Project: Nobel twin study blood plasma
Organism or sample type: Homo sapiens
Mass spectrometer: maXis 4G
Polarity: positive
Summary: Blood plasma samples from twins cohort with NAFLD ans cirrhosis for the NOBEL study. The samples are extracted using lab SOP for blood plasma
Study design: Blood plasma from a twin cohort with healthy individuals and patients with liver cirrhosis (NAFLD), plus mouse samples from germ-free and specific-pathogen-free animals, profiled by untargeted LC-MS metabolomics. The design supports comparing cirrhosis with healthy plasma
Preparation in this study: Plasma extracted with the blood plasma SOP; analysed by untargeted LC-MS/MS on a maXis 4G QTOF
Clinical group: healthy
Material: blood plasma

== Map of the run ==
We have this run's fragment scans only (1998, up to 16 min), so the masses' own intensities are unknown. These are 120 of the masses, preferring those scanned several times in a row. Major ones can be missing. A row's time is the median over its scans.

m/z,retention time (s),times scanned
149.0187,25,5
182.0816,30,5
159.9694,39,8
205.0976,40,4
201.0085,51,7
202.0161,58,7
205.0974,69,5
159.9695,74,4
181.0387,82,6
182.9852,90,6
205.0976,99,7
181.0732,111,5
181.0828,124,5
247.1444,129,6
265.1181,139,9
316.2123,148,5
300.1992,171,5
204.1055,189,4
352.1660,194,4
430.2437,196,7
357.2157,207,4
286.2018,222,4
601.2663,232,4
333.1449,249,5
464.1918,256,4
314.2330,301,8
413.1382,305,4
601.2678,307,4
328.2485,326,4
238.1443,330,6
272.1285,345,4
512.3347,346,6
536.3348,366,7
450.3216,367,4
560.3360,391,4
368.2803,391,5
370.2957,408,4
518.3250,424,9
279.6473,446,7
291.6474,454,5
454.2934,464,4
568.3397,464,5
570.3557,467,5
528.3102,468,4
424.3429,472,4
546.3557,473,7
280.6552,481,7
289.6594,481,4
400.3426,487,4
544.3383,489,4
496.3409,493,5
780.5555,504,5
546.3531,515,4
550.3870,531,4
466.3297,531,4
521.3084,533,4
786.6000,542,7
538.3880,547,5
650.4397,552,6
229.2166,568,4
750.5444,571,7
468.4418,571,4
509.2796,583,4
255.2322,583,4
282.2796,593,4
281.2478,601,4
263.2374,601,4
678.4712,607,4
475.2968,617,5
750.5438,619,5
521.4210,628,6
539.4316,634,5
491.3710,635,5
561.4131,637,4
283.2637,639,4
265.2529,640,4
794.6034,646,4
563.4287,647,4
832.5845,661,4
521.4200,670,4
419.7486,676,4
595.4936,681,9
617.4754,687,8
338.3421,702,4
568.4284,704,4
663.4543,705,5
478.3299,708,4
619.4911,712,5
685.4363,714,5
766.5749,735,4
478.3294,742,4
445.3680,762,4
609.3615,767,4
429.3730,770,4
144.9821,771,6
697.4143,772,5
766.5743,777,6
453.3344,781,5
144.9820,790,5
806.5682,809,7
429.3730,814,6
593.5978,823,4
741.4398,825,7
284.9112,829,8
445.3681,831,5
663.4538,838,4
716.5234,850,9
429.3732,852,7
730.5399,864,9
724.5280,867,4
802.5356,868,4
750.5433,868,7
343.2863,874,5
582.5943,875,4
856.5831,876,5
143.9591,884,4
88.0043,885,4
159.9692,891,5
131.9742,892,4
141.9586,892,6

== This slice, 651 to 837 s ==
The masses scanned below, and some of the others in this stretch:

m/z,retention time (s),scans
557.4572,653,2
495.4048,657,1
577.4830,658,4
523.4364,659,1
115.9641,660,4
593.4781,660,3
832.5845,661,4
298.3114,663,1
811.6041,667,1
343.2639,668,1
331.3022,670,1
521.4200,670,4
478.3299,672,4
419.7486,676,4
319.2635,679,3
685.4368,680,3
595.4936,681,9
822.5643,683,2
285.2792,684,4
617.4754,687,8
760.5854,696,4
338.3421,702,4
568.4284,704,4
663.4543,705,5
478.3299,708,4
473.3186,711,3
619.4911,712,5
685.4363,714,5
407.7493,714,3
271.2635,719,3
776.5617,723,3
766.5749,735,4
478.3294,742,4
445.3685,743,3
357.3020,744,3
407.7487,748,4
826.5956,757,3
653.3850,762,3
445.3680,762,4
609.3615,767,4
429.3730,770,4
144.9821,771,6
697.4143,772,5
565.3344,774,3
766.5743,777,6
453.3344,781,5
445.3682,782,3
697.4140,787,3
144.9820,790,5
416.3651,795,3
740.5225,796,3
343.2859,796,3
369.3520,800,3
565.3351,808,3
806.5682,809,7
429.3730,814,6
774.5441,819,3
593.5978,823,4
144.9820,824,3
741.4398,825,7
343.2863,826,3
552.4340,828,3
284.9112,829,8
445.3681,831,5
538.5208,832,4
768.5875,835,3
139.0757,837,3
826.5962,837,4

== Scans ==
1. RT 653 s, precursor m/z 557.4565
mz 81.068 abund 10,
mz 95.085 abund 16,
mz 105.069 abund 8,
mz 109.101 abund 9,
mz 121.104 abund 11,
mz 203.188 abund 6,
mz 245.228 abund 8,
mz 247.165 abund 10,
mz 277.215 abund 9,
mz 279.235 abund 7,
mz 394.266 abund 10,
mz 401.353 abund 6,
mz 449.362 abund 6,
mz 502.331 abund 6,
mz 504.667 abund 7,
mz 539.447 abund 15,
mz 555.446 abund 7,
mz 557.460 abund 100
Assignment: Composition C36H61O4+; not identified further.

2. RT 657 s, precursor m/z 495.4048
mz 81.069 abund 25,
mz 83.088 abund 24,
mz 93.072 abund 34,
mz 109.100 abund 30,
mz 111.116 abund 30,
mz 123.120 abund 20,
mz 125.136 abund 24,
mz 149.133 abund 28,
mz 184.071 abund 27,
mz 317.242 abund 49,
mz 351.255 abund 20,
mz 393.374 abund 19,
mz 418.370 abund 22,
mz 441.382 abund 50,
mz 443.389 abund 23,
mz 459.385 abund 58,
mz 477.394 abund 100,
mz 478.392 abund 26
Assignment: Composition C30H55O5+; not identified further.

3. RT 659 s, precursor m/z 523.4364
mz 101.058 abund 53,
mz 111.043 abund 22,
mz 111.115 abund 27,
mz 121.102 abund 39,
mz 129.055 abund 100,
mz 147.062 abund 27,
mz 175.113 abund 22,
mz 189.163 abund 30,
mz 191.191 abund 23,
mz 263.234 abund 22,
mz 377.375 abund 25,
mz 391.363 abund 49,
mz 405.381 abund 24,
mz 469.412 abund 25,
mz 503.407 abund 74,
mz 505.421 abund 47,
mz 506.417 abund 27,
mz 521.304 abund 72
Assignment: By mass alone: 129.055 C6H9O3+, 121.102 C9H13+.

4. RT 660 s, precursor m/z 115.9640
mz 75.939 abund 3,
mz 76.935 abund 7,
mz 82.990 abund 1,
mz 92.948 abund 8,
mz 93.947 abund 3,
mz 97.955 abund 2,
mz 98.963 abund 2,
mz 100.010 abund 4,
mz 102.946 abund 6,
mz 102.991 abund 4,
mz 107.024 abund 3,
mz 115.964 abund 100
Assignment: Likely inorganic or metal-containing ion. Estimated probability 0.80.

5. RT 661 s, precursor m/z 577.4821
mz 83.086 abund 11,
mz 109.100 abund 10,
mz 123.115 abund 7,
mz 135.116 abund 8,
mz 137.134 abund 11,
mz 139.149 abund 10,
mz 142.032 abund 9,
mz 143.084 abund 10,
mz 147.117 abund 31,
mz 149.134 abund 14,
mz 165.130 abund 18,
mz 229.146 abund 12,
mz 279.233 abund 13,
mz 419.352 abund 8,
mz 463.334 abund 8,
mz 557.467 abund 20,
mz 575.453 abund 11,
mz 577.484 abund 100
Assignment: Composition C36H65O5+; not identified further. This scan alone may not settle the call.

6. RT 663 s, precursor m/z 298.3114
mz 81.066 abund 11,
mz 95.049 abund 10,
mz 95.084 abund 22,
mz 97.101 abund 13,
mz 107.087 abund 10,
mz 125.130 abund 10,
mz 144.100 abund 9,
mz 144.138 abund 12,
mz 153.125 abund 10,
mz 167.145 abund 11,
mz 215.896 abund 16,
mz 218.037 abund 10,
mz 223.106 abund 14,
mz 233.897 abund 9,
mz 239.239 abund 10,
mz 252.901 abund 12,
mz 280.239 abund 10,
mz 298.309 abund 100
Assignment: Tentative composition C19H40NO+. This scan alone may not settle the call.

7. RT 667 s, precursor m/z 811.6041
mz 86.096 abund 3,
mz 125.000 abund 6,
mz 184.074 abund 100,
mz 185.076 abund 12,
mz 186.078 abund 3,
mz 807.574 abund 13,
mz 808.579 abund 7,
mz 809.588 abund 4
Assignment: Probably PC 38:4, C46H84NO8P, as [M+H]+. The selected precursor is its M+1 isotope peak. Estimated probability 0.86.

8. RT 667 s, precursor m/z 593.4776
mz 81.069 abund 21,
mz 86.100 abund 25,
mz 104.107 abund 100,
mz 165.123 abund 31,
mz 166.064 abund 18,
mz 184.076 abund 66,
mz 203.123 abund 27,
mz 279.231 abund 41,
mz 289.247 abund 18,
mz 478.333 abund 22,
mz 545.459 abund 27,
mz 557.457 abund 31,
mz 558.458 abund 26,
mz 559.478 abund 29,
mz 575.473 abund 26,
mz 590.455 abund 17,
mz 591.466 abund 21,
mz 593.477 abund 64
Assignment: Neutral losses: 2 H2O to 557.457. By mass alone: 165.123 C6H17N2O3+, 104.107 C5H14NO+. Often a marker: 104.107 (choline); isomers are possible.

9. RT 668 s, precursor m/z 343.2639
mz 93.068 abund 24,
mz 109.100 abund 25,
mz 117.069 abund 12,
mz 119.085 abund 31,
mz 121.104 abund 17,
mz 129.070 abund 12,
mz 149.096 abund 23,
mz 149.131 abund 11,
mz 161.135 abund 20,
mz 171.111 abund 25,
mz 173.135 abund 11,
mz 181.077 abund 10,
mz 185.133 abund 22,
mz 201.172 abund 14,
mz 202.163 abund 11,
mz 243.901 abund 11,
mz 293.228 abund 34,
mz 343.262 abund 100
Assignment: Tentative composition C23H35O2+.

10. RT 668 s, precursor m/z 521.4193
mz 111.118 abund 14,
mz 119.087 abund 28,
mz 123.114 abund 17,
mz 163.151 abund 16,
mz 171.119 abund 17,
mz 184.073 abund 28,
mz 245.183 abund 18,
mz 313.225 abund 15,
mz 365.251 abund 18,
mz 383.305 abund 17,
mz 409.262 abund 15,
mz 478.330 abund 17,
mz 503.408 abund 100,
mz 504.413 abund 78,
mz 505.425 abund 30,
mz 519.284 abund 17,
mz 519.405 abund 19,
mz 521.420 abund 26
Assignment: Composition C32H57O5+; not identified further. This scan alone may not settle the call.

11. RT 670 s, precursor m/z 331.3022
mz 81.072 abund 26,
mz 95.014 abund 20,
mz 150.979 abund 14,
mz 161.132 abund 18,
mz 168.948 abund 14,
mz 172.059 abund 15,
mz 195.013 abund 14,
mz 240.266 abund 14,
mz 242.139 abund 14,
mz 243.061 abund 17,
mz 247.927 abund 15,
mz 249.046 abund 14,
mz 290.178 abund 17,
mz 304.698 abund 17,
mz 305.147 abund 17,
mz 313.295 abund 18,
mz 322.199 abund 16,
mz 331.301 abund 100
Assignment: Unknown.

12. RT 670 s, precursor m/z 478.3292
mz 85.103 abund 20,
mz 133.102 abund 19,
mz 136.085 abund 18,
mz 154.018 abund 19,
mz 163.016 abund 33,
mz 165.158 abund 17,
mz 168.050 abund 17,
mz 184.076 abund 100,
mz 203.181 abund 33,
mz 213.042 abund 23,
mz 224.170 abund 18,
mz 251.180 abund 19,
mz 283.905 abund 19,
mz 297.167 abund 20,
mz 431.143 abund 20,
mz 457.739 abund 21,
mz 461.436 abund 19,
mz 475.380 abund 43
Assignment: Tentative composition C24H49NO6P+. This scan alone may not settle the call.

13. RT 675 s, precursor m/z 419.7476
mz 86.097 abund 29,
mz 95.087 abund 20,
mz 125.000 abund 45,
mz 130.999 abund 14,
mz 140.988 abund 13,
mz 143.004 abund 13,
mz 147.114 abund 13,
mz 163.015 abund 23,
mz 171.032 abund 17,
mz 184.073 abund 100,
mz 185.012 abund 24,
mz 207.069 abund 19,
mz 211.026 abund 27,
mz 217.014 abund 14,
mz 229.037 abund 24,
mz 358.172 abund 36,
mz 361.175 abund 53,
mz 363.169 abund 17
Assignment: No confident match or formula.

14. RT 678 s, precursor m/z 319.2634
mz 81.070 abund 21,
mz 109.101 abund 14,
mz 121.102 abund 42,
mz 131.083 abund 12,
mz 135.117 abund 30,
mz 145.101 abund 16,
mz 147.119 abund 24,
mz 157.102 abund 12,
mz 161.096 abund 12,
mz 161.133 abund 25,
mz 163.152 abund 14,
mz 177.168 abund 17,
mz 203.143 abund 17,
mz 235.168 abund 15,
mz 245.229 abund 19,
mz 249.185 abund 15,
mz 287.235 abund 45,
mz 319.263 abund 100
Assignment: C21H35O2+; most likely C21H34O2 as [M+H]+. No structure assigned.

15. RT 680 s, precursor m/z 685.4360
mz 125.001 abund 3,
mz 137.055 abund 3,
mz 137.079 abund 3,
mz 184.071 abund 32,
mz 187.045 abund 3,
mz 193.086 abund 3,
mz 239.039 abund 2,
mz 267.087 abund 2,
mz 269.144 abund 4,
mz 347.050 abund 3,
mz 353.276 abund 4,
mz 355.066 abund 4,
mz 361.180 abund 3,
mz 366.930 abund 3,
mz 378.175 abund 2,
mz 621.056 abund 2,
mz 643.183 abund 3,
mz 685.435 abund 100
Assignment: Not annotated.

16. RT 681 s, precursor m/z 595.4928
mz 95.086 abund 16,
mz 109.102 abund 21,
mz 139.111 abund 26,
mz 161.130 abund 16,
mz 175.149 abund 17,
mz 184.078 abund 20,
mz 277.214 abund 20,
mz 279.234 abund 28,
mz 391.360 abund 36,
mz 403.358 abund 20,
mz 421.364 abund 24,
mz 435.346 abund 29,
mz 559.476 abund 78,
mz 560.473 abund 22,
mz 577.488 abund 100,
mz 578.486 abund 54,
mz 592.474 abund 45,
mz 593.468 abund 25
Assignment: Tentative composition C36H67O6+.

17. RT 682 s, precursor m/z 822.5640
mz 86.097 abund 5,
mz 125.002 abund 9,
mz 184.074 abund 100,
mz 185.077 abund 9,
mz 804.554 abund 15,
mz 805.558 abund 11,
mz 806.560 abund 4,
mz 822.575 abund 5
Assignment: A weak lead: PC 38:6;O, C46H80NO9P, [M+H]+. This scan alone may not settle the call. Estimated probability 0.69.
Fragment ions: m/z 86.097 C5H12N+ | m/z 184.074 C5H15NO4P+ | m/z 804.554 C46H79NO8P+ (loss of H2O) | m/z 822.575 precursor

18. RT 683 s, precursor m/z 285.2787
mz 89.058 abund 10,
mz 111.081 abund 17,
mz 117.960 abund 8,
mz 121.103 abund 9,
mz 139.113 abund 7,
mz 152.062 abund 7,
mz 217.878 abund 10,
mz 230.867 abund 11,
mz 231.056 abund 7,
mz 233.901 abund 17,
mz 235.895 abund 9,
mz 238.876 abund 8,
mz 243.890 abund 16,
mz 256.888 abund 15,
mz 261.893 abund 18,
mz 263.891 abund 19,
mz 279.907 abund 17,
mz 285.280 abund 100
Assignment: Composition C18H37O2+; not identified further. This scan alone may not settle the call.

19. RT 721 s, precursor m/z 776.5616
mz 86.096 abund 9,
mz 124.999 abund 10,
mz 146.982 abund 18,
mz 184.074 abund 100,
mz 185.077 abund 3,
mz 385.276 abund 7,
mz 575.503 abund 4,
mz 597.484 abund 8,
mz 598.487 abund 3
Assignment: C45H79NO7P+; most likely C45H78NO7P as [M+H]+. No structure assigned. Estimated probability 0.91. Class: Glycerophospholipids.
Fragment ions: m/z 86.096 C5H12N+ | m/z 124.999 C2H6O4P+ | m/z 184.074 C5H15NO4P+ | m/z 575.503 C37H67O4+ | m/z 597.484 C32H70O7P+ (loss of C13H9N)

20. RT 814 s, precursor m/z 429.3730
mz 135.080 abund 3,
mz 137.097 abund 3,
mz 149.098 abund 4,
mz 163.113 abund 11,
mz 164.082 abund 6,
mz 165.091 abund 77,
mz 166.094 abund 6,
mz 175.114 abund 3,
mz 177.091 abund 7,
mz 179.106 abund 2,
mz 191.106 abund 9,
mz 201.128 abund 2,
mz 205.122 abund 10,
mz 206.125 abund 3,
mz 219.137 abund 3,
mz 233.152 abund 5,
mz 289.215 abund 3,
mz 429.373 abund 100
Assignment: Composition C29H49O2+; not identified further. Estimated probability 0.99. Class: Prenol lipids.
Fragment ions: m/z 135.080 C9H11O+ | m/z 137.097 C9H13O+ | m/z 163.113 C11H15O+ | m/z 165.091 C10H13O2+ | m/z 177.091 C11H13O2+ | m/z 191.106 C12H15O2+ | m/z 205.122 C13H17O2+ | m/z 219.137 C14H19O2+ | m/z 429.373 precursor
Possible structures (probability): Cc1c(C)c2c(c(C)c1O)C=CC(C)(CCCC(C)CCCC(C)CCCC(C)C)O2 as [M+H]+: 0.12 | Tocopherylquinone, CC1=C(C)C(=O)C(CCC(C)(O)CCCC(C)CCCC(C)CCCC(C)C)=C(C)C1=O as [M+H-H2O]+: 0.09 | Cc1c(C)c2c(c(C)c1O)CCC(C)(CCCC(C)CCCC(C)CCCC(C)(C)O)O2 as [M+H-H2O]+: 0.04 | 13-hydroxy-alpha-tocopherol, Cc1c(C)c2c(c(C)c1O)CCC(C)(CCCC(C)CCCC(C)CCCC(C)CO)O2 as [M+H-H2O]+: 0.03 | none of these: 0.72

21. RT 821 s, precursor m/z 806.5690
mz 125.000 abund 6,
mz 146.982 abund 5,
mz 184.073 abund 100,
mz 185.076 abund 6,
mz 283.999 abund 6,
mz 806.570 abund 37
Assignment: C46H81NO8P+; most likely C46H80NO8P as [M+H]+. No structure assigned. Estimated probability 0.93. Class: Glycerophospholipids.
Fragment ions: m/z 125.000 C2H6O4P+ | m/z 184.073 C5H15NO4P+ | m/z 806.570 precursor

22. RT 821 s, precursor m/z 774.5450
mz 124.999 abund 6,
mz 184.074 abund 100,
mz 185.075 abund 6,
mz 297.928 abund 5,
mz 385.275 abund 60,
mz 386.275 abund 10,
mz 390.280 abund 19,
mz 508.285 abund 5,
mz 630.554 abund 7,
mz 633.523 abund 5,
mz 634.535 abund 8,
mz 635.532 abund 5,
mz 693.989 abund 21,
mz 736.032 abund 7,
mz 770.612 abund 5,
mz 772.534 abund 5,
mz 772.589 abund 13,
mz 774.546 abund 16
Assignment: Composition C45H77NO7P+; not identified further. Estimated probability 0.94. Class: Glycerophospholipids.
Fragment ions: m/z 124.999 C2H6O4P+ | m/z 184.074 C5H15NO4P+ | m/z 385.275 C25H37O3+ | m/z 390.280 C27H36NO+ | m/z 634.535 C39H73NO3P+ (loss of C6H4O4) | m/z 774.546 precursor

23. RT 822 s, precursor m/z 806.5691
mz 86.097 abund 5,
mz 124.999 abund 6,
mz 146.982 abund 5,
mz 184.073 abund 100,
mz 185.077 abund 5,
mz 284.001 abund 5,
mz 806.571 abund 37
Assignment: C46H81NO8P+; most likely C46H80NO8P as [M+H]+. No structure assigned. Estimated probability 0.92. Class: Glycerophospholipids.
Fragment ions: m/z 86.097 C5H12N+ | m/z 124.999 C2H6O4P+ | m/z 184.073 C5H15NO4P+ | m/z 806.571 precursor

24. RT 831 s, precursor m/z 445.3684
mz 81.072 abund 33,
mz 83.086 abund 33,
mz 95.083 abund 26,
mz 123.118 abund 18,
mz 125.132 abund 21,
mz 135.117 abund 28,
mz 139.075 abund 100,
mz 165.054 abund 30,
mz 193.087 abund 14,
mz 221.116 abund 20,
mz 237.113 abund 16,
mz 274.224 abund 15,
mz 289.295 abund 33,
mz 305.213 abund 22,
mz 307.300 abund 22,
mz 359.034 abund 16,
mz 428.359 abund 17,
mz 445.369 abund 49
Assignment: Composition C29H49O3+; not identified further. Estimated probability 0.91.
Fragment ions: m/z 83.086 C6H11+ | m/z 123.118 C9H15+ | m/z 125.132 C9H17+ | m/z 135.117 C10H15+ | m/z 139.075 C8H11O2+ | m/z 165.054 C9H9O3+ | m/z 193.087 C11H13O3+ | m/z 221.116 C13H17O3+ | m/z 307.300 C21H39O+ (loss of C8H10O2) | m/z 445.369 precursor

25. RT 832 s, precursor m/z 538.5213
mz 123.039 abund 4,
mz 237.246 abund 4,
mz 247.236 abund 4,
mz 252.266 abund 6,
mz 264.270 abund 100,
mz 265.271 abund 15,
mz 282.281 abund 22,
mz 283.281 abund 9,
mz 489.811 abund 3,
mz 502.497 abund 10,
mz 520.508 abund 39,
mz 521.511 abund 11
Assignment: Lipid: Cer 18:1;O2/16:0 (C34H67NO3, [M+H]+).
Fragment ions: m/z 502.497 C34H64NO+ (loss of 2 H2O) | m/z 520.508 C34H66NO2+ (loss of H2O)

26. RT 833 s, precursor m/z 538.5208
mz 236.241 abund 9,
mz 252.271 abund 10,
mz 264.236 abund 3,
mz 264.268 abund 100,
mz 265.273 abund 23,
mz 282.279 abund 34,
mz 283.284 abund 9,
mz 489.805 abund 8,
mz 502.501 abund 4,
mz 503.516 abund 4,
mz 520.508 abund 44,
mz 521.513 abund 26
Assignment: Level 3: Cer 18:1;O2/16:0 | C34H67NO3 | [M+H]+. Double-bond positions are not determined.
Fragment ions: m/z 264.268 C18H34N+ | m/z 282.279 C18H36NO+ | m/z 520.508 C34H66NO2+ (loss of H2O)

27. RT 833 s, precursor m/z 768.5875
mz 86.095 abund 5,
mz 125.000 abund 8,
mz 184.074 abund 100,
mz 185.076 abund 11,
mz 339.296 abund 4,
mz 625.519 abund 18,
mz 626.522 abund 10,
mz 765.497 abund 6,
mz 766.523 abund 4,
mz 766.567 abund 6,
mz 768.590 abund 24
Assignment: ether phosphatidylcholine; PC O-36:4; C44H82NO7P; [M+H]+.
Fragment ions: m/z 125.000 C2H6O4P+ | m/z 184.074 C5H15NO4P+ | m/z 768.590 precursor

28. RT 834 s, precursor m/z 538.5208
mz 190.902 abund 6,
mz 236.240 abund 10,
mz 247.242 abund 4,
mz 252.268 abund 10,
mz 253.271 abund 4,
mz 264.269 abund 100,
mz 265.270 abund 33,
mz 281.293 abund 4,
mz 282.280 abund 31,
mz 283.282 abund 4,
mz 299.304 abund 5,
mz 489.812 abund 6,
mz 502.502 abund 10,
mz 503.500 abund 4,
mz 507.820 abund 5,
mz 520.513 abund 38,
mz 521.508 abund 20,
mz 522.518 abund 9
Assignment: The fragments point to ceramide: Cer 18:1;O2/16:0, C34H67NO3, [M+H]+. Double-bond positions are not determined.
Fragment ions: m/z 252.268 C17H34N+ | m/z 264.269 C18H34N+ | m/z 282.280 C18H36NO+

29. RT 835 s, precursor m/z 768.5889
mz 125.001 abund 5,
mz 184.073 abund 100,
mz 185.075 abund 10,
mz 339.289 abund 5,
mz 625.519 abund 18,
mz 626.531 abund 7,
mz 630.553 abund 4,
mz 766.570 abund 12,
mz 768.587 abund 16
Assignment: Lipid: PC O-36:4 (C44H82NO7P, [M+H]+). Only the total of carbons and double bonds is known.
Fragment ions: m/z 125.001 C2H6O4P+ | m/z 184.073 C5H15NO4P+ | m/z 339.289 C21H39O3+ | m/z 768.587 precursor

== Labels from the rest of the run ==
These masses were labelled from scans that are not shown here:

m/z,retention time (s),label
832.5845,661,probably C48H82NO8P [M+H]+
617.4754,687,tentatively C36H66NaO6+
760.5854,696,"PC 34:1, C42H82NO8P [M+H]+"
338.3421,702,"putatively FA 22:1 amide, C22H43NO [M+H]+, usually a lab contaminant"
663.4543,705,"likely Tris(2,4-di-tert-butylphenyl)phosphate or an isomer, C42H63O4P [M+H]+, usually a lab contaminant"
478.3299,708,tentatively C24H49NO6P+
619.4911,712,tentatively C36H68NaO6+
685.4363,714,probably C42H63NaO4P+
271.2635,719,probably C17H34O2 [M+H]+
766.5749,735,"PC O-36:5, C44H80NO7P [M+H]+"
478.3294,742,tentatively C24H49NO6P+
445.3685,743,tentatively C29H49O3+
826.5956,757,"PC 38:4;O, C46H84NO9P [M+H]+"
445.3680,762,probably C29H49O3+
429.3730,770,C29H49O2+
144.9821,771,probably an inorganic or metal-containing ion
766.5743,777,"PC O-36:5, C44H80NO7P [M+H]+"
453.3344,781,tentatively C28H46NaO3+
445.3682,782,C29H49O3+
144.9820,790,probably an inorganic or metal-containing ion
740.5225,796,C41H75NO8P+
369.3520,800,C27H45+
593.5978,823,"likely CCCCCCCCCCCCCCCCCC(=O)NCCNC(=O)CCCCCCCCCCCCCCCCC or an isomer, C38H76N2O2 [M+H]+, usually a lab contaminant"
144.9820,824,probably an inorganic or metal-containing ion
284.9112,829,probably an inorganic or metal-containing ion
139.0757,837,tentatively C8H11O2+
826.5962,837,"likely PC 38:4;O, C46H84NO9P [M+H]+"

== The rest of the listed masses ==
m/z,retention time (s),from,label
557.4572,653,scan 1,probably C36H61O4+
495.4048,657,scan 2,probably C30H55O5+
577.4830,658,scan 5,probably C36H65O5+
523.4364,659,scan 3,no label
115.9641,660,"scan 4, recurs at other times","probably an inorganic or metal-containing ion (perhaps background, or a peak's tail)"
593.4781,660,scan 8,no label
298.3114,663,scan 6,tentatively C19H40NO+
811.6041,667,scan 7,perhaps an isotope peak of C46H85NO8P+
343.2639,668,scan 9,tentatively C23H35O2+
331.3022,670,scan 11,no label
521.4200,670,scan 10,probably C32H57O5+
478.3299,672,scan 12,tentatively C24H49NO6P+
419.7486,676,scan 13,no label
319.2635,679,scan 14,probably C21H34O2 [M+H]+
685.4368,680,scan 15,no label
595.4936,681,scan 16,tentatively C36H67O6+
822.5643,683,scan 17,"tentatively PC 38:6;O, C46H80NO9P [M+H]+"
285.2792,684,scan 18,probably C18H37O2+
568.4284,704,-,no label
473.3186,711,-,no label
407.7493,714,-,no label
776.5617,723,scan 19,probably C45H78NO7P [M+H]+
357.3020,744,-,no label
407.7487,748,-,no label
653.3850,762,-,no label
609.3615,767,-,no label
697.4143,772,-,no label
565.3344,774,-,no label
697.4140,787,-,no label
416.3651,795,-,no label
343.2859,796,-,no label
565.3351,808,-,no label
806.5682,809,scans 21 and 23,probably C46H80NO8P [M+H]+
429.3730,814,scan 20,C29H49O2+
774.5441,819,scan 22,C45H77NO7P+
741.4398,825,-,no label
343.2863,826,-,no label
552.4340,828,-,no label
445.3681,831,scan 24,C29H49O3+
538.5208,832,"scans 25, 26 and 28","Cer 18:1;O2/16:0, C34H67NO3 [M+H]+"
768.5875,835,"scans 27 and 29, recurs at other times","PC O-36:4, C44H82NO7P [M+H]+ (perhaps background, or a peak's tail)"